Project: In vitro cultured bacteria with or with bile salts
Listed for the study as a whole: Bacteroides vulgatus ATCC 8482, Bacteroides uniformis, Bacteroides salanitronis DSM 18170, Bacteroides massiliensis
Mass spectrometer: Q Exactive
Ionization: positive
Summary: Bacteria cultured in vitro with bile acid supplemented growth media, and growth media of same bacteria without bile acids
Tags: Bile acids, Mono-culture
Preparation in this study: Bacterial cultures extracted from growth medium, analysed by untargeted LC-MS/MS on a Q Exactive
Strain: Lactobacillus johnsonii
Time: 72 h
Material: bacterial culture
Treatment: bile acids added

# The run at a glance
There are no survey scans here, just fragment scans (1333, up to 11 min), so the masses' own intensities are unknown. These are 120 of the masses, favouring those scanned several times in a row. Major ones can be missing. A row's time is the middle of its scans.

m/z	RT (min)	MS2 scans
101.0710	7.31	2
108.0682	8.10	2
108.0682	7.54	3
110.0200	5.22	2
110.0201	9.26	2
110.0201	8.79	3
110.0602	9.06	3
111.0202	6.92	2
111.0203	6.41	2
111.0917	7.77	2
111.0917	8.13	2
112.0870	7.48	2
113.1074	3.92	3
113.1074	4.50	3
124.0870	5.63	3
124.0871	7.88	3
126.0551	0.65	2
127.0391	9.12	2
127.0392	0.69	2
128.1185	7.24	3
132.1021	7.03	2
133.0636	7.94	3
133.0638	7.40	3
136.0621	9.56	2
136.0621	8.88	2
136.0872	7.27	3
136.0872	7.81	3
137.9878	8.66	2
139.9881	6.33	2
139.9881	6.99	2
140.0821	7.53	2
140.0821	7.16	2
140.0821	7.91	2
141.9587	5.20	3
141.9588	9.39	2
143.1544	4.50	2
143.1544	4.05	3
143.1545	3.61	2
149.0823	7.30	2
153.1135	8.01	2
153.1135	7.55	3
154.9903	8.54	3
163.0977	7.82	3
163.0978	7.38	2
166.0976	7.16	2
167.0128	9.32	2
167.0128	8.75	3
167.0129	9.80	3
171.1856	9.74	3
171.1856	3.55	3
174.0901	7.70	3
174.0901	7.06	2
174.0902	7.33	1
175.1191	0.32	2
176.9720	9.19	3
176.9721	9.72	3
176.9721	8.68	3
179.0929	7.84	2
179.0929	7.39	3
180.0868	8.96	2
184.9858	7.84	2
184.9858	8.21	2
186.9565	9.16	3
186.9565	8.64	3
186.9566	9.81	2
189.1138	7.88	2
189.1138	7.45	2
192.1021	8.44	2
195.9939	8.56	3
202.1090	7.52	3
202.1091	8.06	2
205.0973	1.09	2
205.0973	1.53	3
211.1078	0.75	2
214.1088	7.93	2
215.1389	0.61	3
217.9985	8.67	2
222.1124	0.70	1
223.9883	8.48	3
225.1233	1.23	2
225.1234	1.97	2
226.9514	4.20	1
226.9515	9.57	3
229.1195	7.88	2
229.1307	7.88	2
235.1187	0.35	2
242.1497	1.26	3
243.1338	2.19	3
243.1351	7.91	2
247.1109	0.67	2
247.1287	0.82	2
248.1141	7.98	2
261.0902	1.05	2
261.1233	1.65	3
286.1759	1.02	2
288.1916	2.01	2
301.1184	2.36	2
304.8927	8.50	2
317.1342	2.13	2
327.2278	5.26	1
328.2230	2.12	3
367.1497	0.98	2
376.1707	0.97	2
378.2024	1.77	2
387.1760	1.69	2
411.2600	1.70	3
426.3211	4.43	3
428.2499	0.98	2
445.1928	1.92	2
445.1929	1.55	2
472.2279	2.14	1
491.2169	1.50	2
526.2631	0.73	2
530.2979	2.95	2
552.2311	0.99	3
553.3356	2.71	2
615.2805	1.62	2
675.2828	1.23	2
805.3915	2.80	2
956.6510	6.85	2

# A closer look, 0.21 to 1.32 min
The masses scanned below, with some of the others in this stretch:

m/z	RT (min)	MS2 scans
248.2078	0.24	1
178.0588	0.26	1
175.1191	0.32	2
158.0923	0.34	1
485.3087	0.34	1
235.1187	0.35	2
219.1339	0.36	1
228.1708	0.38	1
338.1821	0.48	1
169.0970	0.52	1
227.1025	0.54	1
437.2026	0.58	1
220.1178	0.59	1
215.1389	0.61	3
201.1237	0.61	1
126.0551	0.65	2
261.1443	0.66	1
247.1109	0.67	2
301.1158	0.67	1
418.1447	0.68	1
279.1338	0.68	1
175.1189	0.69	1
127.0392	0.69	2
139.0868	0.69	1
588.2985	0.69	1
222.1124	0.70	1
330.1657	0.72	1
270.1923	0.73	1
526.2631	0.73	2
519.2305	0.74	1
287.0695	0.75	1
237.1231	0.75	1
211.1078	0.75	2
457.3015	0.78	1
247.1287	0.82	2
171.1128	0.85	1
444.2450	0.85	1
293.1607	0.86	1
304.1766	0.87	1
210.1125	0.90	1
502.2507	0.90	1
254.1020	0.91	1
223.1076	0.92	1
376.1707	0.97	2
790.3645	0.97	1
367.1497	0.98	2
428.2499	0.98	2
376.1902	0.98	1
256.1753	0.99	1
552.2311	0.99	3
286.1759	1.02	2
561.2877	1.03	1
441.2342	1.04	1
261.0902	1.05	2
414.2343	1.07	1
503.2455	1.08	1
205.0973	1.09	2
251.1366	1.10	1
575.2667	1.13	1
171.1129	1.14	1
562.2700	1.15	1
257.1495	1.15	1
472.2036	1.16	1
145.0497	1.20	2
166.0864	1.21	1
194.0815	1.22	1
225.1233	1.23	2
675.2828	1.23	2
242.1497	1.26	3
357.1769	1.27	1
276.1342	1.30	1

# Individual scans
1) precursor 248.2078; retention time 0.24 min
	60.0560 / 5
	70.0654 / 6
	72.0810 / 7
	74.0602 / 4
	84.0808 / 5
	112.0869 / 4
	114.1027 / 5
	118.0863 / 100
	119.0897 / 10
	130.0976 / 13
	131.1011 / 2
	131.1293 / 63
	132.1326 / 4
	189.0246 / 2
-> Small ions: 131.1293 C5H15N4+, 130.0976 C5H12N3O+, 84.0808 C5H10N+. Candidate ion formulas, none certain: C10H26N5O2+, score 0.31. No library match.

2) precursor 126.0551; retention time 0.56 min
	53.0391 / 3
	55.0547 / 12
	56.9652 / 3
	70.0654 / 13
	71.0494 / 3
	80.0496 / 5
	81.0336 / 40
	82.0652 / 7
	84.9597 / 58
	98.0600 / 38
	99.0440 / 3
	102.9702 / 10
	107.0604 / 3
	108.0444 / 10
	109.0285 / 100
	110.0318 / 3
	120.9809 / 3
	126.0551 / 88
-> Likely formula C6H7NO2 ([M+H]+, ion C6H8NO2+). Estimated probability 0.79.
Peak assignments: 55.0547 C4H7+ (C2HNO2 lost); 70.0654 C4H8N+ (C2O2 lost); 80.0496 C5H6N+ (CH2O2 lost); 81.0336 C5H5O+ (CH3NO lost); 82.0652 C5H8N+ (CO2 lost); 98.0600 C5H8NO+ (CO lost); 108.0444 C6H6NO+ (H2O lost); 109.0285 C6H5O2+ (NH3 lost); 126.0551 precursor

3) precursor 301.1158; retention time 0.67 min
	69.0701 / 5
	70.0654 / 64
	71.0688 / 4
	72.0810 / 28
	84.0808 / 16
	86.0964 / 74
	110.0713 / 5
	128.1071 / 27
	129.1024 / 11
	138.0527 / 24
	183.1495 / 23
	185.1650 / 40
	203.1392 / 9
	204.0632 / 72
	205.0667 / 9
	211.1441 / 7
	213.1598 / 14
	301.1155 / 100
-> Likely formula C14H18N2O4 ([M+Na]+, ion C14H18N2NaO4+). Estimated probability 0.90. Class: Carboxylic acids and derivatives.
Candidates for C14H18N2O4 [M+Na]+, with the chance of each: prolyltyrosine, O=C(O)C(Cc1ccc(O)cc1)NC(=O)C1CCCN1 0.16; tyrosyl-proline, NC(Cc1ccc(O)cc1)C(=O)N1CCCC1C(=O)O 0.10; none of these 0.74
Peak assignments: 69.0701 C5H9+; 70.0654 C4H8N+; 72.0810 C4H10N+; 84.0808 C5H10N+; 86.0964 C5H12N+; 128.1071 C7H14NO+; 129.1024 C6H13N2O+; 138.0527 C5H9NNaO2+; 204.0632 C9H11NNaO3+ (C5H7NO lost); 301.1155 precursor

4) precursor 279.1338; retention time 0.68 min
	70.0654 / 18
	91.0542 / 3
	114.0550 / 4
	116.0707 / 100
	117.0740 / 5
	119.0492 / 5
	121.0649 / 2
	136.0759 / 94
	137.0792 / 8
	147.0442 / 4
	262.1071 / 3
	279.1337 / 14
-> Elutes with scan 3, and together they fit one molecule, C14H18N2O4, as [M+Na]+ there and [M+H]+ here. C14H18N2O4, seen as [M+H]+. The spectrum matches tyrosyl-proline, NC(Cc1ccc(O)cc1)C(=O)N1CCCC1C(=O)O (MSI level 2).
Peak assignments: 70.0654 C4H8N+ pyrrolinium (proline/pyrrolidine immonium); 91.0542 C7H7+ benzyl/tropylium; 114.0550 C5H8NO2+ from *N1CCCC1C(=O)O; 116.0707 C5H10NO2+ from *N1CCCC1C(=O)O; 119.0492 C8H7O+; 121.0649 C8H9O+; 136.0759 C8H10NO+ tyrosine immonium; 147.0442 C9H7O2+; 262.1071 C14H16NO4+ (NH3 lost); 279.1337 precursor

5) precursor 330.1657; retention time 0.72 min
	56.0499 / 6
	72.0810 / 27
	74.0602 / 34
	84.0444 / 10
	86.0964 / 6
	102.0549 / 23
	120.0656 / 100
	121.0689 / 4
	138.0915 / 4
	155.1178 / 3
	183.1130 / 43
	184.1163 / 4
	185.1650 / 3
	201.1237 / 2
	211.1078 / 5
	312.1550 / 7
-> Composition C14H24N3O6+; not identified further. Estimated probability 1.00.
Peak assignments: 56.0499 C3H6N+; 72.0810 C4H10N+; 74.0602 C3H8NO+; 84.0444 C4H6NO+; 86.0964 C5H12N+; 102.0549 C4H8NO2+; 120.0656 C4H10NO3+; 138.0915 C8H12NO+; 183.1130 C9H15N2O2+; 211.1078 C10H15N2O3+; 312.1550 C14H22N3O5+ (H2O lost)

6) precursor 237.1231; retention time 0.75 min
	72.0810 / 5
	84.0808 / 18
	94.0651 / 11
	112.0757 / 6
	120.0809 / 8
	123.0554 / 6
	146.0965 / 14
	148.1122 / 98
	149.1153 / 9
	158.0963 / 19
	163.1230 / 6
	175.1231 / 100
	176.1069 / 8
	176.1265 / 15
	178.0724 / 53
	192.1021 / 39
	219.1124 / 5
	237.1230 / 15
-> Composition C12H17N2O3+; not identified further. Estimated probability 0.95.
Peak assignments: 72.0810 C4H10N+; 84.0808 C5H10N+; 94.0651 C6H8N+; 112.0757 C6H10NO+; 120.0809 C8H10N+; 123.0554 C6H7N2O+; 146.0965 C10H12N+ (C2H5NO3 lost); 148.1122 C10H14N+ (C2H3NO3 lost); 158.0963 C11H12N+ (CH5NO3 lost); 163.1230 C10H15N2+ (C2H2O3 lost); 175.1231 C11H15N2+ (CH2O3 lost); 176.1069 C11H14NO+ (CH3NO2 lost); 192.1021 C11H14NO2+ (CH3NO lost); 219.1124 C12H15N2O2+ (H2O lost); 237.1230 precursor

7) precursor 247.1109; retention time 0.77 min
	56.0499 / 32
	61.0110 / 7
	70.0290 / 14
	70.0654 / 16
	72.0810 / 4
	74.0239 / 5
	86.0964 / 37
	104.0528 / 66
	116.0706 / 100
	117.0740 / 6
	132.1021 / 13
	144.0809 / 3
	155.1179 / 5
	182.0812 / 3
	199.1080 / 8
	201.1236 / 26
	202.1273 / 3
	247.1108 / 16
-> [M+H]+ of C10H18N2O3S; probably Methionylproline, CSCCC(N)C(=O)N1CCCC1C(=O)O or a near isomer. Estimated probability 0.75. Class: Carboxylic acids and derivatives.
Peak assignments: 56.0499 C3H6N+; 61.0110 C2H5S+; 70.0290 C3H4NO+; 70.0654 C4H8N+; 72.0810 C4H10N+; 74.0239 C2H4NO2+; 86.0964 C5H12N+; 104.0528 C4H10NS+; 116.0706 C5H10NO2+; 132.1021 C6H14NO2+; 155.1179 C8H15N2O+ (C2H4O2S lost); 199.1080 C9H15N2O3+ (CH4S lost); 201.1236 C9H17N2O3+ (CH2S lost); 247.1108 precursor

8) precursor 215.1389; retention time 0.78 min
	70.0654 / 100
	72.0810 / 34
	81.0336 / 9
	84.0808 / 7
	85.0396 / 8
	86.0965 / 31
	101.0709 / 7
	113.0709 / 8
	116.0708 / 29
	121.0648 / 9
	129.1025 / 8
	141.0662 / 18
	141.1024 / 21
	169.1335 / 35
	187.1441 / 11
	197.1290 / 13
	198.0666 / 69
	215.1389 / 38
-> Composition C10H19N2O3+; not identified further. May be an in-source fragment. Estimated probability 1.00.
Peak assignments: 70.0654 C4H8N+; 72.0810 C4H10N+; 81.0336 C5H5O+; 84.0808 C5H10N+; 85.0396 C3H5N2O+; 86.0965 C5H12N+; 101.0709 C4H9N2O+; 113.0709 C5H9N2O+; 116.0708 C5H10NO2+ (C5H9NO lost); 121.0648 C8H9O+; 129.1025 C6H13N2O+ (C4H6O2 lost); 141.0662 C6H9N2O2+ (C4H10O lost); 141.1024 C7H13N2O+ (C3H6O2 lost); 169.1335 C9H17N2O+ (CH2O2 lost); 187.1441 C9H19N2O2+ (CO lost); 197.1290 C10H17N2O2+ (H2O lost); 215.1389 precursor

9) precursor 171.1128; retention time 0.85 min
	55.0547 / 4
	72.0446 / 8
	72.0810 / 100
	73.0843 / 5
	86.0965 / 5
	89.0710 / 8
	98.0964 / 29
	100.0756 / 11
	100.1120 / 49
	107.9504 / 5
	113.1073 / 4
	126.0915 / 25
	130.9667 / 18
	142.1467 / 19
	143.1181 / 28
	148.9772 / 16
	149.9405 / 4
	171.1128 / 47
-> Likely formula C8H14N2O2 ([M+H]+, ion C8H15N2O2+). Estimated probability 0.91. Class: Carboxylic acids and derivatives.
Candidates for C8H14N2O2 [M+H]+, with the chance of each: 2-methyl-5-propan-2-yl-2,5-dihydropyrazine-3,6-diol, CC1N=C(O)C(C(C)C)N=C1O 0.41; 3-methyl-6-propylpiperazine-2,5-dione, CCCC1NC(=O)C(C)NC1=O 0.07; 2-(2-hydroxyethyl)-4-propyl-1,4-dihydroimidazol-5-one, CCCC1N=C(CCO)NC1=O 0.03; none of these 0.49
Peak assignments: 55.0547 C4H7+; 72.0446 C3H6NO+ (C5H9NO lost); 72.0810 C4H10N+ (C4H5NO2 lost); 86.0965 C5H12N+ (C3H3NO2 lost); 89.0710 C3H9N2O+ (C5H6O lost); 98.0964 C6H12N+ (C2H3NO2 lost); 100.0756 C5H10NO+ (C3H5NO lost); 100.1120 C6H14N+ (C2HNO2 lost); 113.1073 C6H13N2+ (C2H2O2 lost); 126.0915 C7H12NO+ (CH3NO lost); 143.1181 C7H15N2O+ (CO lost); 171.1128 precursor

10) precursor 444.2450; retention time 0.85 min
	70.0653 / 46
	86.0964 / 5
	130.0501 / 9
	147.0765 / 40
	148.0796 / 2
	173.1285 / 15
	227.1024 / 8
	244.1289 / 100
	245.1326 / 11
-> Likely formula C19H33N5O7 ([M+H]+, ion C19H34N5O7+). Estimated probability 0.97.
Candidates for C19H33N5O7 [M+H]+, with the chance of each: CCC(C)C(NC(=O)C(N)CO)C(=O)N1CCCC1C(=O)NC(CCC(N)=O)C(=O)O (in silico) 0.13; CC(C)CC(NC(=O)C(N)CO)C(=O)N1CCCC1C(=O)NC(CCC(N)=O)C(=O)O (in silico) 0.06; none of these 0.81
Peak assignments: 70.0653 C4H8N+; 86.0964 C5H12N+; 130.0501 C5H8NO3+; 147.0765 C5H11N2O3+; 173.1285 C8H17N2O2+; 227.1024 C10H15N2O4+; 244.1289 C10H18N3O4+

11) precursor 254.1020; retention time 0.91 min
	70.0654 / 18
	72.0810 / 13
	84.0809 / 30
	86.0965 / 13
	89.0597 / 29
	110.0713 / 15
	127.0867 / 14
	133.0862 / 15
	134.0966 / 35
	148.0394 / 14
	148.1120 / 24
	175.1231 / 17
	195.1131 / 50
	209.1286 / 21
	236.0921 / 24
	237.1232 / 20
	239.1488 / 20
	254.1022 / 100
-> Tentative composition C12H16NO5+. This scan alone may not settle the call. Estimated probability 0.71.
Candidates for C12H15NO5 [M+H]+, with the chance of each: N-Lactoyl-tyrosine (N-Lac-Tyr), CC(O)C(=O)NC(Cc1ccc(O)cc1)C(=O)O 0.06; COCC(=O)NC(Cc1ccc(O)cc1)C(=O)O 0.04; none of these 0.90
Peak assignments: 70.0654 C4H8N+; 72.0810 C4H10N+; 84.0809 C5H10N+; 86.0965 C5H12N+; 89.0597 C4H9O2+; 133.0862 C6H13O3+; 134.0966 C9H12N+; 148.0394 C8H6NO2+; 148.1120 C10H14N+; 236.0921 C12H14NO4+ (H2O lost); 254.1022 precursor

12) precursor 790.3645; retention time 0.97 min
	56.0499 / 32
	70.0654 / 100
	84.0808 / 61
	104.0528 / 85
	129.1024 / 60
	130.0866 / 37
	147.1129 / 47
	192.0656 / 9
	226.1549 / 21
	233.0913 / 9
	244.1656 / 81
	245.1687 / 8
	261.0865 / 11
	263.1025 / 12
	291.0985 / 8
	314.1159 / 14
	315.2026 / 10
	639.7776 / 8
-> Small ions: 147.1129 C6H15N2O2+, 130.0866 C6H12NO2+, 129.1024 C6H13N2O+, 84.0808 C5H10N+, 70.0654 C4H8N+, 56.0499 C3H6N+. Often a marker: 84.0808 (lysine or pipecolate immonium), 70.0654 (proline immonium); isomers are possible. No formula scored well. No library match.

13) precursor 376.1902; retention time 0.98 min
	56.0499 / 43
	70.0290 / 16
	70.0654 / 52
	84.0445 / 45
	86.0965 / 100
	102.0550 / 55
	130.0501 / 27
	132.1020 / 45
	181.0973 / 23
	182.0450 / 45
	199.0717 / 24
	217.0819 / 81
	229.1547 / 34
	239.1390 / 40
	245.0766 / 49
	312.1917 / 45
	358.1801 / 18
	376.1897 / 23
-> Likely formula C16H29N3O5S ([M+H]+, ion C16H30N3O5S+). Estimated probability 0.95.
Peak assignments: 56.0499 C3H6N+; 70.0290 C3H4NO+; 70.0654 C4H8N+; 84.0445 C4H6NO+; 86.0965 C5H12N+; 102.0550 C4H8NO2+; 130.0501 C5H8NO3+; 132.1020 C6H14NO2+; 181.0973 C9H13N2O2+; 182.0450 C8H8NO4+; 199.0717 C8H11N2O4+; 217.0819 C8H13N2O5+; 229.1547 C11H21N2O3+; 239.1390 C12H19N2O3+; 312.1917 C15H26N3O4+ (CH4OS lost); 358.1801 C16H28N3O4S+ (H2O lost); 376.1897 precursor

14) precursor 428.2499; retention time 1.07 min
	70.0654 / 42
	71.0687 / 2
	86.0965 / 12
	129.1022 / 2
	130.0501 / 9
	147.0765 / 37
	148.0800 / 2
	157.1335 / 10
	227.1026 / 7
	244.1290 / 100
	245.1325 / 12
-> Likely formula C19H33N5O6 ([M+H]+, ion C19H34N5O6+). Estimated probability 1.00. Class: Polypeptides.
Candidates for C19H33N5O6 [M+H]+, with the chance of each: CCC(C)C(NC(=O)C(C)N)C(=O)N1CCCC1C(=O)NC(CCC(N)=O)C(=O)O (in silico) 0.10; CC(C)CC(NC(=O)C(C)N)C(=O)N1CCCC1C(=O)NC(CCC(N)=O)C(=O)O (in silico) 0.07; none of these 0.83
Peak assignments: 70.0654 C4H8N+; 86.0965 C5H12N+; 130.0501 C5H8NO3+; 147.0765 C5H11N2O3+; 157.1335 C8H17N2O+; 227.1026 C10H15N2O4+; 244.1290 C10H18N3O4+

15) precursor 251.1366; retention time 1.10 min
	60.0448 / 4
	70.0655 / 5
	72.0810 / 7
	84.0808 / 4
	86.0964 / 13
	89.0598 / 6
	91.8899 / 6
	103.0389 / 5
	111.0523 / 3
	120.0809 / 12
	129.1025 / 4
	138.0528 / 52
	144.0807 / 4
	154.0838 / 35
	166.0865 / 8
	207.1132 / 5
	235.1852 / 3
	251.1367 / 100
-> Likely formula C11H20N2O3 ([M+Na]+, ion C11H20N2NaO3+). Estimated probability 0.93. Class: Carboxylic acids and derivatives.
Candidates for C11H20N2O3 [M+Na]+, with the chance of each: Leucylproline, CC(C)CC(N)C(=O)N1CCCC1C(=O)O 0.11; Pro-ile, CCC(C)C(NC(=O)C1CCCN1)C(=O)O 0.07; H-Ile-Pro-OH, CCC(C)C(N)C(=O)N1CCCC1C(=O)O 0.04; none of these 0.78
Peak assignments: 60.0448 C2H6NO+; 70.0655 C4H8N+; 72.0810 C4H10N+; 84.0808 C5H10N+; 86.0964 C5H12N+; 103.0389 C4H7O3+; 111.0523 C3H8N2NaO+; 120.0809 C8H10N+; 129.1025 C6H13N2O+; 138.0528 C5H9NNaO2+; 144.0807 C10H10N+; 154.0838 C6H13NNaO2+ (C5H7NO lost); 166.0865 C9H12NO2+; 251.1367 precursor

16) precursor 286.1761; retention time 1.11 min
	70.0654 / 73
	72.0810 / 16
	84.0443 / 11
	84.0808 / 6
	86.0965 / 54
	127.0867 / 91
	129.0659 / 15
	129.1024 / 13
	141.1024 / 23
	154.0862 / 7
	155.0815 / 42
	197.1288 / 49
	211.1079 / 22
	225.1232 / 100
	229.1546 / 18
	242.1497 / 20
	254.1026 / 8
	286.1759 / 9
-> Likely formula C13H23N3O4 ([M+H]+, ion C13H24N3O4+). Estimated probability 0.96.
Peak assignments: 70.0654 C4H8N+; 72.0810 C4H10N+; 84.0443 C4H6NO+; 84.0808 C5H10N+; 86.0965 C5H12N+; 127.0867 C6H11N2O+; 129.0659 C5H9N2O2+; 129.1024 C6H13N2O+; 141.1024 C7H13N2O+; 154.0862 C8H12NO2+; 155.0815 C7H11N2O2+; 197.1288 C10H17N2O2+ (C3H7NO2 lost); 211.1079 C10H15N2O3+ (C3H9NO lost); 225.1232 C11H17N2O3+ (C2H7NO lost); 229.1546 C11H21N2O3+ (C2H3NO lost); 242.1497 C11H20N3O3+ (C2H4O lost); 286.1759 precursor

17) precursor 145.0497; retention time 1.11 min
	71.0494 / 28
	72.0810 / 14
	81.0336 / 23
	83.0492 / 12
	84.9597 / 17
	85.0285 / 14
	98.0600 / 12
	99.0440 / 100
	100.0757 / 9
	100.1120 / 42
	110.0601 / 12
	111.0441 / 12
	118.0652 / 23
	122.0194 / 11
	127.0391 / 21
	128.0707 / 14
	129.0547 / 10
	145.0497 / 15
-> Composition C6H9O4+; not identified further. Estimated probability 0.97.
Peak assignments: 71.0494 C4H7O+ (C2H2O3 lost); 81.0336 C5H5O+ (CH2O2 + H2O lost); 83.0492 C5H7O+ (CH2O3 lost); 85.0285 C4H5O2+ (C2H4O2 lost); 99.0440 C5H7O2+ (CH2O2 lost); 127.0391 C6H7O3+ (H2O lost); 145.0497 precursor

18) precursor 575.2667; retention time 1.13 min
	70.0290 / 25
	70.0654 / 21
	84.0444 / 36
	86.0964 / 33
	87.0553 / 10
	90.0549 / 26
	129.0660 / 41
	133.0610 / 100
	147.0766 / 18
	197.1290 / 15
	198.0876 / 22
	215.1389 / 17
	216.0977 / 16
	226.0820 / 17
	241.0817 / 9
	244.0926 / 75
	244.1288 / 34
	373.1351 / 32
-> Likely formula C23H38N6O11 ([M+H]+, ion C23H39N6O11+). Estimated probability 0.98.
Peak assignments: 70.0290 C3H4NO+; 70.0654 C4H8N+; 84.0444 C4H6NO+; 86.0964 C5H12N+; 87.0553 C3H7N2O+; 90.0549 C3H8NO2+; 129.0660 C5H9N2O2+; 133.0610 C4H9N2O3+; 147.0766 C5H11N2O3+; 197.1290 C10H17N2O2+; 198.0876 C8H12N3O3+; 215.1389 C10H19N2O3+; 216.0977 C8H14N3O4+; 226.0820 C9H12N3O4+; 241.0817 C10H13N2O5+; 244.0926 C9H14N3O5+; 244.1288 C10H18N3O4+; 373.1351 C14H21N4O8+

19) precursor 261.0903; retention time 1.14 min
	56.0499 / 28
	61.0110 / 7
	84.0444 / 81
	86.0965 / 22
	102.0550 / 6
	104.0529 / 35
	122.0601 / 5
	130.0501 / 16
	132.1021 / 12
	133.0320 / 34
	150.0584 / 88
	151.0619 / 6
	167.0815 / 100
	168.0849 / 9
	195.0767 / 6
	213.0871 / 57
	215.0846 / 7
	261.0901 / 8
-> PyroGlu-Met, C10H16N2O4S, [M+H]+, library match (level 2). SMILES CSCCC(NC(=O)C1CCC(=O)N1)C(=O)O. (Carboxylic acids and derivatives).
Peak assignments: 84.0444 C4H6NO+ from *C1CCC(=O)N1; 86.0965 C5H12N+; 102.0550 C4H8NO2+; 104.0529 C4H10NS+; 122.0601 C7H8NO+; 130.0501 C5H8NO3+; 132.1021 C6H14NO2+; 133.0320 C5H9O2S+ from *C(CCSC)C(=O)O; 150.0584 C5H12NO2S+ from *NC(CCSC)C(=O)O; 167.0815 C8H11N2O2+ (C2H6O2S lost); 195.0767 C9H11N2O3+; 213.0871 C9H13N2O4+ (CH4S lost); 215.0846 C9H15N2O2S+ (CH2O2 lost); 261.0901 precursor

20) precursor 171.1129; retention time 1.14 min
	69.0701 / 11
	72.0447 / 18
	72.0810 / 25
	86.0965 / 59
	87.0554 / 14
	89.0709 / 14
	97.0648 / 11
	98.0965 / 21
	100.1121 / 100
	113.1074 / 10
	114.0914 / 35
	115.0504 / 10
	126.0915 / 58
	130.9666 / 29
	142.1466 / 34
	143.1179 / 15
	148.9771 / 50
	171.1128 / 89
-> Likely formula C8H14N2O2 ([M+H]+, ion C8H15N2O2+). Estimated probability 0.96.
Candidates for C8H14N2O2 [M+H]+, with the chance of each: 3-(2-methylpropyl)piperazine-2,5-dione, CC(C)CC1NC(=O)CNC1=O 0.07; CCC(C)C1NC(=O)CNC1=O 0.03; none of these 0.90
Peak assignments: 69.0701 C5H9+; 72.0447 C3H6NO+ (C5H9NO lost); 72.0810 C4H10N+ (C4H5NO2 lost); 86.0965 C5H12N+ (C3H3NO2 lost); 87.0554 C3H7N2O+ (C5H8O lost); 89.0709 C3H9N2O+ (C5H6O lost); 97.0648 C6H9O+ (C2H6N2O lost); 98.0965 C6H12N+ (C2H3NO2 lost); 100.1121 C6H14N+ (C2HNO2 lost); 113.1074 C6H13N2+ (C2H2O2 lost); 114.0914 C6H12NO+ (C2H3NO lost); 115.0504 C4H7N2O2+ (C4H8 lost); 126.0915 C7H12NO+ (CH3NO lost); 143.1179 C7H15N2O+ (CO lost); 171.1128 precursor

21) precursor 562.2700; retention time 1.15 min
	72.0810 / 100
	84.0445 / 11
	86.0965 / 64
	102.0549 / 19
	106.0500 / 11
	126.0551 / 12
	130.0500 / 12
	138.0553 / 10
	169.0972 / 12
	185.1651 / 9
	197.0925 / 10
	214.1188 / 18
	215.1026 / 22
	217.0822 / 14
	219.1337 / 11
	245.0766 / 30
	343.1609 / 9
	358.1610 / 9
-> Likely formula C23H39N5O11 ([M+H]+, ion C23H40N5O11+). Estimated probability 0.97.
Candidates for C23H39N5O11 [M+H]+, with the chance of each: CC(C)CC(NC(=O)C(CCC(=O)O)NC(=O)C(CC(=O)O)NC(=O)C(N)C(C)C)C(=O)NC(CO)C(=O)O (in silico) 0.08; CCC(C)C(NC(=O)C(CCC(=O)O)NC(=O)C(CC(=O)O)NC(=O)C(N)C(C)C)C(=O)NC(CO)C(=O)O (in silico) 0.04; none of these 0.88
Peak assignments: 72.0810 C4H10N+; 84.0445 C4H6NO+; 86.0965 C5H12N+; 102.0549 C4H8NO2+; 106.0500 C3H8NO3+; 126.0551 C6H8NO2+; 130.0500 C5H8NO3+; 138.0553 C7H8NO2+; 169.0972 C8H13N2O2+; 185.1651 C10H21N2O+; 197.0925 C9H13N2O3+; 214.1188 C9H16N3O3+; 215.1026 C9H15N2O4+; 217.0822 C8H13N2O5+; 219.1337 C9H19N2O4+; 245.0766 C9H13N2O6+; 358.1610 C15H24N3O7+

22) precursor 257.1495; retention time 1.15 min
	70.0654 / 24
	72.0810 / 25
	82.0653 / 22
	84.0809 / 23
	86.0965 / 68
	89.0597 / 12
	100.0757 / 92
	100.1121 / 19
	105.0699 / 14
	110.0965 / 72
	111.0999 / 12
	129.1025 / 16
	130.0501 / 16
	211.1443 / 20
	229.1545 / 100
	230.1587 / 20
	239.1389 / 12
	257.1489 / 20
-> Composition C12H21N2O4+; not identified further. Estimated probability 0.93.
Peak assignments: 70.0654 C4H8N+; 72.0810 C4H10N+; 82.0653 C5H8N+; 84.0809 C5H10N+; 86.0965 C5H12N+; 89.0597 C4H9O2+; 100.0757 C5H10NO+; 100.1121 C6H14N+; 105.0699 C8H9+; 110.0965 C7H12N+; 129.1025 C6H13N2O+; 130.0501 C5H8NO3+; 211.1443 C11H19N2O2+ (CH2O2 lost); 229.1545 C11H21N2O3+ (CO lost); 239.1389 C12H19N2O3+ (H2O lost); 257.1489 precursor

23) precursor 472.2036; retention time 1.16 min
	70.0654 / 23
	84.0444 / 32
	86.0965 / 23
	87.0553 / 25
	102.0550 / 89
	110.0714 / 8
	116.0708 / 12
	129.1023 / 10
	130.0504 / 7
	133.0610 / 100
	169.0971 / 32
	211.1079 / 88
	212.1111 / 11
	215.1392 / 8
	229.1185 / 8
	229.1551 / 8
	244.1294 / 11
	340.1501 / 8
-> Likely formula C19H29N5O9 ([M+H]+, ion C19H30N5O9+). Estimated probability 0.92. Class: Carboxylic acids and derivatives.
Peak assignments: 70.0654 C4H8N+; 84.0444 C4H6NO+; 86.0965 C5H12N+; 87.0553 C3H7N2O+; 102.0550 C4H8NO2+; 110.0714 C5H8N3+; 116.0708 C5H10NO2+; 129.1023 C6H13N2O+; 130.0504 C5H8NO3+; 133.0610 C4H9N2O3+; 169.0971 C8H13N2O2+; 211.1079 C10H15N2O3+; 215.1392 C10H19N2O3+; 229.1185 C10H17N2O4+; 229.1551 C11H21N2O3+; 244.1294 C10H18N3O4+; 340.1501 C15H22N3O6+

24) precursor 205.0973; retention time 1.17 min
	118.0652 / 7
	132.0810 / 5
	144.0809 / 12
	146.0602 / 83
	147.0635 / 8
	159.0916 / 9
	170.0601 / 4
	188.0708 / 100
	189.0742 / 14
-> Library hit: Tryptophan; C11H12N2O2; [M+H]+; NC(Cc1c[nH]c2ccccc12)C(=O)O. Alternative with the same formula: O=C(O)CNCc1c[nH]c2ccccc12. Belongs to Organoheterocyclic compounds > Indoles and derivatives.
Peak assignments: 118.0652 C8H8N+ (C3H5NO2 lost); 132.0810 C9H10N+ (C2H3NO2 lost); 144.0809 C10H10N+ (CH3NO2 lost); 146.0602 C9H8NO+ (C2H5NO lost); 159.0916 C10H11N2+ (CH2O2 lost); 170.0601 C11H8NO+ (H2O + NH3 lost); 188.0708 C11H10NO2+ (NH3 lost)

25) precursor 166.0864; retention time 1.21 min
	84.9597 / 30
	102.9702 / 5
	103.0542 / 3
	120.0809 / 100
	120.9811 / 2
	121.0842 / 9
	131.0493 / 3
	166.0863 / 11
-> Tentatively Phenylalanine, NC(Cc1ccccc1)C(=O)O (C9H11NO2, [M+H]+). Estimated probability 0.50.
Candidates for C9H11NO2 [M+H]+, with the chance of each: Phenylalanine, NC(Cc1ccccc1)C(=O)O 0.50; none of these 0.50
Peak assignments: 120.0809 C8H10N+ (CH2O2 lost); 166.0863 precursor

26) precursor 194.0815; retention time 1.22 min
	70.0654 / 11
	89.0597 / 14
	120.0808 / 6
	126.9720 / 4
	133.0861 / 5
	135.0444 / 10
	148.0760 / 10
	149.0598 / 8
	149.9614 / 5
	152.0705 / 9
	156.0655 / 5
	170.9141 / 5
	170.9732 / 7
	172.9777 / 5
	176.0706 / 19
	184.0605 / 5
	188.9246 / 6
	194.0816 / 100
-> Tentative composition C10H12NO3+. This scan alone may not settle the call. Estimated probability 0.79.
Peak assignments: 70.0654 C4H8N+; 89.0597 C4H9O2+; 120.0808 C8H10N+ (C2H2O3 lost); 135.0444 C8H7O2+ (C2H5NO lost); 148.0760 C9H10NO+ (CH2O2 lost); 149.0598 C9H9O2+ (CH3NO lost); 152.0705 C8H10NO2+ (C2H2O lost); 156.0655 C7H10NO3+ (C3H2 lost); 176.0706 C10H10NO2+ (H2O lost); 194.0816 precursor

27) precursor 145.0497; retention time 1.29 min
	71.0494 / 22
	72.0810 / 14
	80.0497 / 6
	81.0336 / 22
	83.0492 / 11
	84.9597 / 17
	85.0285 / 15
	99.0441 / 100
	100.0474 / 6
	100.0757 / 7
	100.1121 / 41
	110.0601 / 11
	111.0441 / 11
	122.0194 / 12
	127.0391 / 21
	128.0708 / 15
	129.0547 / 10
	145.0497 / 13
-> Composition C6H9O4+; not identified further. Estimated probability 1.00.
Peak assignments: 71.0494 C4H7O+ (C2H2O3 lost); 81.0336 C5H5O+ (CH2O2 + H2O lost); 83.0492 C5H7O+ (CH2O3 lost); 85.0285 C4H5O2+ (C2H4O2 lost); 99.0441 C5H7O2+ (CH2O2 lost); 127.0391 C6H7O3+ (H2O lost); 145.0497 precursor

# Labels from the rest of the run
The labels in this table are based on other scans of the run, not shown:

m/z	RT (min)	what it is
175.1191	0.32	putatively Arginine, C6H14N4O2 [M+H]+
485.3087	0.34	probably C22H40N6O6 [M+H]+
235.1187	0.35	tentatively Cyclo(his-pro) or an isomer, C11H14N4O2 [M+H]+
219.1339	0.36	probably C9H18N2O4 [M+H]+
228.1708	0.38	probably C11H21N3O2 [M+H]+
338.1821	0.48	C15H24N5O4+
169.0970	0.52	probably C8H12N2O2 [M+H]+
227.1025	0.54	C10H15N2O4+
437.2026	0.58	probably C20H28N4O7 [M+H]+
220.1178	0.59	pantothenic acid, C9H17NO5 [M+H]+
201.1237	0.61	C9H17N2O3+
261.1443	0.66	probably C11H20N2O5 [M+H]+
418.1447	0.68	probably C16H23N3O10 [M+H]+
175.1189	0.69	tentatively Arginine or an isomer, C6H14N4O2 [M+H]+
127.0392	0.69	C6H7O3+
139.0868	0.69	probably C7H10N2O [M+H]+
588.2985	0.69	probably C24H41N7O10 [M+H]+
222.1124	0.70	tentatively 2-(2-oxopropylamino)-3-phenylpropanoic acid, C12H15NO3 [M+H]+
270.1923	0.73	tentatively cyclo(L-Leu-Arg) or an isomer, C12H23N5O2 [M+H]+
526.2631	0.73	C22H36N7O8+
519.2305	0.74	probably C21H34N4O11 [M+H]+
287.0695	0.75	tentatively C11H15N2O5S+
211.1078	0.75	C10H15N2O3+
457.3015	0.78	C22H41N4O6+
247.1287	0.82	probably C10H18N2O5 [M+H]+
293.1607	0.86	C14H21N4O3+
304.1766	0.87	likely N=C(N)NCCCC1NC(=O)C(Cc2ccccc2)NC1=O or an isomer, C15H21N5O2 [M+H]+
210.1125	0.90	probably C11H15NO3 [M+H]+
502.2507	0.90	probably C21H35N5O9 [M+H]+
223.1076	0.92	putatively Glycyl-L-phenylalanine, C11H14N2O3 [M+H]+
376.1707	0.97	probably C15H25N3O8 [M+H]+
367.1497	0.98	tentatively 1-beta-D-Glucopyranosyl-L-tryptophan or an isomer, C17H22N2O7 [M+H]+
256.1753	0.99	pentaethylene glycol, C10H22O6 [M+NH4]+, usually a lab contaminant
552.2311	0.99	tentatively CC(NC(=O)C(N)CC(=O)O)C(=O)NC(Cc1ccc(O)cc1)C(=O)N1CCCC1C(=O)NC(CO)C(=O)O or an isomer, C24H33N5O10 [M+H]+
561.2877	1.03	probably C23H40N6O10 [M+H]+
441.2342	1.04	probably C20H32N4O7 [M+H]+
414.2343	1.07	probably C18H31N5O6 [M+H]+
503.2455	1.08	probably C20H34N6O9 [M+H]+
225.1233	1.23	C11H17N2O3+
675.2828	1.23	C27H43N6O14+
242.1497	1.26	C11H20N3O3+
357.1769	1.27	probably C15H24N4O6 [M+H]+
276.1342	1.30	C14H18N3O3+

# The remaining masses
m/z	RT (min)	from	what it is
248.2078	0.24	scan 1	unknown
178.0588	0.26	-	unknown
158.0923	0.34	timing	probably [M+H-NH3]+ of the molecule that gives 175.1191 (putatively Arginine)
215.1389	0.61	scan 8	C10H19N2O3+
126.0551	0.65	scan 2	probably C6H7NO2 [M+H]+
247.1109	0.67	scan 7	likely Methionylproline or an isomer, C10H18N2O3S [M+H]+
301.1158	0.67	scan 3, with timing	probably [M+Na]+ of the molecule that gives 279.1338 (putatively tyrosyl-proline)
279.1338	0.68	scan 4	putatively tyrosyl-proline, C14H18N2O4 [M+H]+
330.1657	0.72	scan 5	C14H24N3O6+
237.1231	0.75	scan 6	C12H17N2O3+
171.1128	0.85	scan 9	probably C8H14N2O2 [M+H]+
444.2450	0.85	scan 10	probably C19H33N5O7 [M+H]+
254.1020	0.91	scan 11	tentatively C12H16NO5+
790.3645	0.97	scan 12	unknown
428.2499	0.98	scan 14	probably C19H33N5O6 [M+H]+
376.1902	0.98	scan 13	probably C16H29N3O5S [M+H]+
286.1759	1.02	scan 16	probably C13H23N3O4 [M+H]+
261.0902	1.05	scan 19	putatively PyroGlu-Met, C10H16N2O4S [M+H]+
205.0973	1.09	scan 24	putatively Tryptophan or an isomer, C11H12N2O2 [M+H]+
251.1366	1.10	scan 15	probably C11H20N2O3 [M+Na]+
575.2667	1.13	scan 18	probably C23H38N6O11 [M+H]+
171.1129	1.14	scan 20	probably C8H14N2O2 [M+H]+
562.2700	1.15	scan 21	probably C23H39N5O11 [M+H]+
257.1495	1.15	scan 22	C12H21N2O4+
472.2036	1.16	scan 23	probably C19H29N5O9 [M+H]+
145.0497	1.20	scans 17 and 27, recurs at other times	C6H9O4+ (perhaps background, or a peak's tail)
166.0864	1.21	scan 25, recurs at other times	tentatively Phenylalanine, C9H11NO2 [M+H]+ (perhaps background, or a peak's tail)
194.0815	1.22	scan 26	tentatively C10H12NO3+

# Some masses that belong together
- At 0.32 min, 2 masses probably come from one molecule, putatively Arginine (C6H14N4O2): 175.1191 [M+H]+ and 158.0923 [M+H-NH3]+.
- At 0.68 min, 2 masses probably come from one molecule, putatively tyrosyl-proline (C14H18N2O4): 279.1338 [M+H]+ and 301.1158 [M+Na]+.